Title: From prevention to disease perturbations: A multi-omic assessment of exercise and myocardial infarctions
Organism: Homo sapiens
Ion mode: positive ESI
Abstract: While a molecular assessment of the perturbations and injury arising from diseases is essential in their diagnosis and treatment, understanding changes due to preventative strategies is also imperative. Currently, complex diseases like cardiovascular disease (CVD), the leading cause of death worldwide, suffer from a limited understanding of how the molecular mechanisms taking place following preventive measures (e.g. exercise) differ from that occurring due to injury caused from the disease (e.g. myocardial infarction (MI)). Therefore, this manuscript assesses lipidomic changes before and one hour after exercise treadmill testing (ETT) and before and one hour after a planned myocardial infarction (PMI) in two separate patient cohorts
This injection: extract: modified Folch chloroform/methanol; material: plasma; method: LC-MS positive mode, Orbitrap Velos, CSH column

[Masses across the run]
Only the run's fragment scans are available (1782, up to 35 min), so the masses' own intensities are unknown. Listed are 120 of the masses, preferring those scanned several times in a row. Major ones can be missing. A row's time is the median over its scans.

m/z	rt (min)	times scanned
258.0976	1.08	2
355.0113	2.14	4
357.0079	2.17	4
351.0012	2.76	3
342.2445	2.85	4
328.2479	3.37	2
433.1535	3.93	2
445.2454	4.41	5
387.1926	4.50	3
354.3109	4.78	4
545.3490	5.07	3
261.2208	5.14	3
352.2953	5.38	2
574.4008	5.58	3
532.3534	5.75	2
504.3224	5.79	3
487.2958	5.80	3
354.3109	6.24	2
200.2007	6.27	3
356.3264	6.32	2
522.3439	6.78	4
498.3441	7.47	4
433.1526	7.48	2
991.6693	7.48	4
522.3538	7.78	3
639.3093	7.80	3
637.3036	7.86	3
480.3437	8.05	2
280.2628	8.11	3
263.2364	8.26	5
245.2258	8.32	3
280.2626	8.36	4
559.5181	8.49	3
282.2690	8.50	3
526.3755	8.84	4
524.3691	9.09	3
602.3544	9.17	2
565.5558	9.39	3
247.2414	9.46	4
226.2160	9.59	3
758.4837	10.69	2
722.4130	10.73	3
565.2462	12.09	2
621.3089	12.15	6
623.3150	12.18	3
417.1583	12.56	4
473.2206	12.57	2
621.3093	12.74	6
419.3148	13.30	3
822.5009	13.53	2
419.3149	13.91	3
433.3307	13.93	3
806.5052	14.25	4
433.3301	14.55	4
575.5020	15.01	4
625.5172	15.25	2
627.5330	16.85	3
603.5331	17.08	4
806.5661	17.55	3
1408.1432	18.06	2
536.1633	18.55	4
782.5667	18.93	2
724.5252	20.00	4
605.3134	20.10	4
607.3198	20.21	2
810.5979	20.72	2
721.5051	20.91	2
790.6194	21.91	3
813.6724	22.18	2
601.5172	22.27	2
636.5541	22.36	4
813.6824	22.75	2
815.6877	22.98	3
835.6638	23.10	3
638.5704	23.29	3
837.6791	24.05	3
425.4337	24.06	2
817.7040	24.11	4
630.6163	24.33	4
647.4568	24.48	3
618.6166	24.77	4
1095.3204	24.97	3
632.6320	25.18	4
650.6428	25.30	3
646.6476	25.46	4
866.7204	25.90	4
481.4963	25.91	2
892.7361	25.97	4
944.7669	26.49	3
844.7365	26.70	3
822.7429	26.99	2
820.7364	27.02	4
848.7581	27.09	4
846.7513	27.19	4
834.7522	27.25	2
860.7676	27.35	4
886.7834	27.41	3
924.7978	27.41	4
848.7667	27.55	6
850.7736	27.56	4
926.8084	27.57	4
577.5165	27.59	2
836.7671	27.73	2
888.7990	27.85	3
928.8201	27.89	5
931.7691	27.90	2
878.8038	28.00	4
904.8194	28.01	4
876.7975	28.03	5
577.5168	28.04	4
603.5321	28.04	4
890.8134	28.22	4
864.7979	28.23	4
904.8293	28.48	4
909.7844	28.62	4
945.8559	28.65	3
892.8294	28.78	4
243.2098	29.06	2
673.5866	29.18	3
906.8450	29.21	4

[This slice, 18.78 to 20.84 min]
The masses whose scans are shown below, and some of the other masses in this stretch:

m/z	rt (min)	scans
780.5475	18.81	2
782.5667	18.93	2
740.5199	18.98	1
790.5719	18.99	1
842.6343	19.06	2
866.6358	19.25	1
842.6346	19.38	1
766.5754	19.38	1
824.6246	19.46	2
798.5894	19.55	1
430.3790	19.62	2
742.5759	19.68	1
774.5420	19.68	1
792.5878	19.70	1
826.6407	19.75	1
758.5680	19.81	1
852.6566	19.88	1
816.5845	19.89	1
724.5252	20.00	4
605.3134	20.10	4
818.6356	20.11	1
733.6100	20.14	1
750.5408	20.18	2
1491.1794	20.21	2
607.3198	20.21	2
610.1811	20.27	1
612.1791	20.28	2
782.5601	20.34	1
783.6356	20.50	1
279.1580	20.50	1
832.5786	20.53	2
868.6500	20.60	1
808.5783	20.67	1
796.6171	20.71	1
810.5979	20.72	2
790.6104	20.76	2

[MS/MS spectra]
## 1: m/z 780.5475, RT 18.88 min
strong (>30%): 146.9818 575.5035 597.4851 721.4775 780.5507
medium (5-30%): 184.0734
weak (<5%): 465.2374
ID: C42H80NNaO8P+; most likely C42H80NO8P as [M+Na]+. No structure assigned. Likely class: Glycerophospholipids.
Annotated peaks: 146.9818: C2H5NaO4P+; 575.5035: C37H67O4+; 721.4775: C39H71NaO8P+; 780.5507: C42H80NNaO8P+ (precursor)

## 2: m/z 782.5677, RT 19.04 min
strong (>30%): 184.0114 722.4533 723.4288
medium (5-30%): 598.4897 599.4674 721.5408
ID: Tentative composition C44H81NO8P+. Some main peaks are unassigned, so the spectrum may be mixed.

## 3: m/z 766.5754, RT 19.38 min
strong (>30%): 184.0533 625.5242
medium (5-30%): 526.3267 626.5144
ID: Tentative composition C44H81NO7P+. A better scan would help confirm this.

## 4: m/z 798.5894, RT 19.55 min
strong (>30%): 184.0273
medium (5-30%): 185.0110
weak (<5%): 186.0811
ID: Tentative composition C45H83NO8P+.

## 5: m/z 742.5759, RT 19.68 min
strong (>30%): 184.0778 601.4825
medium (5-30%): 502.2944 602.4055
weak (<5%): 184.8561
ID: Tentative composition C42H81NO7P+. A better scan would help confirm this. Some main peaks are unassigned, so the spectrum may be mixed.

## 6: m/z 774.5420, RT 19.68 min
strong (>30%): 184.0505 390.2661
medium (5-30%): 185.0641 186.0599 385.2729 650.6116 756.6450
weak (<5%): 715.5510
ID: Tentative composition C45H77NO7P+. A better scan would help confirm this.

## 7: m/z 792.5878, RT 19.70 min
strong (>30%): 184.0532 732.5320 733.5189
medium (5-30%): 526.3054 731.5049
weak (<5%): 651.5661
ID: Tentative composition C46H83NO7P+. A better scan would help confirm this.
Annotated peaks: 526.3054: C28H47O7P+•; 732.5320: C43H75NO6P+; 733.5189: C43H74O7P+

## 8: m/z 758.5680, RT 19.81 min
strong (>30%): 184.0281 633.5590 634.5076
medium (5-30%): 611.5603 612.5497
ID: Tentative composition C42H81NO8P+.
Annotated peaks: 184.0281: C8H9O3P+•; 611.5603: C38H75O5+; 612.5497: C37H75NO3P+; 633.5590: C37H78O5P+; 634.5076: C39H71O4P+•

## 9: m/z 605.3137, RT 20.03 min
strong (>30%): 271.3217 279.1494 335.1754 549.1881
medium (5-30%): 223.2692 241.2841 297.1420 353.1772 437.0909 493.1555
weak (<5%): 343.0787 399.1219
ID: Ion formula C33H51O6P2+; adduct and structure open. A better scan would help confirm this.

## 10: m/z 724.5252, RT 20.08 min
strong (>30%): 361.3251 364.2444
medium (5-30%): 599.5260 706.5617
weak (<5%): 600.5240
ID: Tentative composition C41H75NO7P+. A better scan would help confirm this.

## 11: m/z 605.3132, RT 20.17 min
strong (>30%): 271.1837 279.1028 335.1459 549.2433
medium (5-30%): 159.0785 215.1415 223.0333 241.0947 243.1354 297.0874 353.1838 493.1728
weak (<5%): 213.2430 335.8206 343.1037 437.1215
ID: Ion formula C33H51O6P2+; adduct and structure open. A better scan would help confirm this.

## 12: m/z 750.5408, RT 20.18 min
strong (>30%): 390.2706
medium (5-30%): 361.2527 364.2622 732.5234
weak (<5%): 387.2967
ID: Tentative composition C43H77NO7P+.

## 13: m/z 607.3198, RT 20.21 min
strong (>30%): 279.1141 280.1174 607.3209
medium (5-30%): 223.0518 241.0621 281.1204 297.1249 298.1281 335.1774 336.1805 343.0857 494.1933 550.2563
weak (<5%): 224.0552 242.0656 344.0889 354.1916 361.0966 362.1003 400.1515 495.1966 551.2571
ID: Tentative composition C33H51O6P2+. What was isolated is the M+2 isotope of that ion.

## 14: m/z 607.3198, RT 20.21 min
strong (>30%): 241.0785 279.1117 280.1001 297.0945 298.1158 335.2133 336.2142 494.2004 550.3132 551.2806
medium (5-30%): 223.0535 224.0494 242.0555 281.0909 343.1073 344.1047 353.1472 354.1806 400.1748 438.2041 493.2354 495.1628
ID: Tentative composition C33H51O6P2+. What was isolated is the M+2 isotope of that ion.

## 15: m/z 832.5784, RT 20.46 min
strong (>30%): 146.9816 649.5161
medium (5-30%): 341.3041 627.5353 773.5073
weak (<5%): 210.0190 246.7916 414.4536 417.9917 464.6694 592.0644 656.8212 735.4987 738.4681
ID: Ion formula C46H84NNaO8P+; adduct and structure open. Likely class: Glycerophospholipids.
Annotated peaks: 146.9816: C2H5NaO4P+; 341.3041: C21H41O3+; 627.5353: C41H71O4+; 735.4987: C42H72O8P+; 773.5073: C43H75NaO8P+

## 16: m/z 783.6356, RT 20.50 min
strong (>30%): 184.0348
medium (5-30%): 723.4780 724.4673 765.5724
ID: Ion formula C45H88N2O6P+; adduct and structure open. A better scan would help confirm this.

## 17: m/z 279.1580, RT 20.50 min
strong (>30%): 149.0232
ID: C16H23O4+; most likely C16H22O4 as [M+H]+. No structure assigned. Likely class: Benzene and substituted derivatives.
Chance of each structure for C16H22O4 [M+H]+: 0.27 Dibutyl phthalate, CCCCOC(=O)c1ccccc1C(=O)OCCCC; 0.07 Diisobutyl phthalate, CC(C)COC(=O)c1ccccc1C(=O)OCC(C)C; 0.06 Octyl hydrogen phthalate, CCCCCCCCOC(=O)c1ccccc1C(=O)O; 0.60 none of these
Annotated peaks: 149.0232: C8H5O3+

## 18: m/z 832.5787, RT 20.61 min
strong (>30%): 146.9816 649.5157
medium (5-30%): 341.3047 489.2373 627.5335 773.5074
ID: A weak lead: PC 38:4, C46H84NO8P, [M+Na]+.
Annotated peaks: 146.9816: C2H5NaO4P+; 341.3047: C21H41O3+; 489.2373: C25H39NaO6P+; 773.5074: C43H75NaO8P+

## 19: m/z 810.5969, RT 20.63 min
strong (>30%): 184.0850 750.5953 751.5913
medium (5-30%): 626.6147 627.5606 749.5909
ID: Tentative composition C46H85NO8P+.

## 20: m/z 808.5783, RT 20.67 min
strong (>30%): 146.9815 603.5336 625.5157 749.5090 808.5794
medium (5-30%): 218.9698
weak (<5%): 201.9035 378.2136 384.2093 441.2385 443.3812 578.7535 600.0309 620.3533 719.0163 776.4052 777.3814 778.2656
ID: Tentative composition C44H84NNaO8P+. Likely class: Glycerophospholipids.
Annotated peaks: 146.9815: C2H5NaO4P+; 218.9698: C6H4O7P+; 749.5090: C41H75NaO8P+; 808.5794: C44H84NNaO8P+ (precursor)

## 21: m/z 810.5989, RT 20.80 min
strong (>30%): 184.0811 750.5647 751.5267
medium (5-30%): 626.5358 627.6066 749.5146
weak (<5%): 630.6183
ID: Tentative composition C46H85NO8P+.

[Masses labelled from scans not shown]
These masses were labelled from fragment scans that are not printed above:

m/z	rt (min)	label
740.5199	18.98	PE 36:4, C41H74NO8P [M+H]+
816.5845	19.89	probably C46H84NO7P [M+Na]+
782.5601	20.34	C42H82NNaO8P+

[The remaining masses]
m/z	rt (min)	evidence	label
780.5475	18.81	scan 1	probably C42H80NO8P [M+Na]+
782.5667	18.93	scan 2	tentatively C44H81NO8P+ (the spectrum may be mixed)
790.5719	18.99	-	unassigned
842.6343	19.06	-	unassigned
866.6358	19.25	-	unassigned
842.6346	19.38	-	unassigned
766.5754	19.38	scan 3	tentatively C44H81NO7P+
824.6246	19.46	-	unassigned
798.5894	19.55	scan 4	perhaps an isotope peak of C45H83NO8P+
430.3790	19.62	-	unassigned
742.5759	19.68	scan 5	tentatively C42H81NO7P+ (the spectrum may be mixed)
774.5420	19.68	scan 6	tentatively C45H77NO7P+
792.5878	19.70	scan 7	tentatively C46H83NO7P+
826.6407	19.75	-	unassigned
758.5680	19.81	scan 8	tentatively C42H81NO8P+
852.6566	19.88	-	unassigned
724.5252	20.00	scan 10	tentatively C41H75NO7P+
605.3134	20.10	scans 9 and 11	probably C33H51O6P2+
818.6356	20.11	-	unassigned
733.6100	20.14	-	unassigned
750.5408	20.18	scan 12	tentatively C43H77NO7P+
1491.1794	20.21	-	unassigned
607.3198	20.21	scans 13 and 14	perhaps an isotope peak of C33H51O6P2+
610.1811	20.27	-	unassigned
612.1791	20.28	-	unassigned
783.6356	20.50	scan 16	probably C45H88N2O6P+
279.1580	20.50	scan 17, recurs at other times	probably C16H22O4 [M+H]+ (perhaps background, or a peak's tail)
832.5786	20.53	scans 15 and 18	tentatively PC 38:4, C46H84NO8P [M+Na]+
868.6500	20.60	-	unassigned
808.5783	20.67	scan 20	tentatively C44H84NNaO8P+
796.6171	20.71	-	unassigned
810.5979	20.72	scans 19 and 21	tentatively C46H85NO8P+
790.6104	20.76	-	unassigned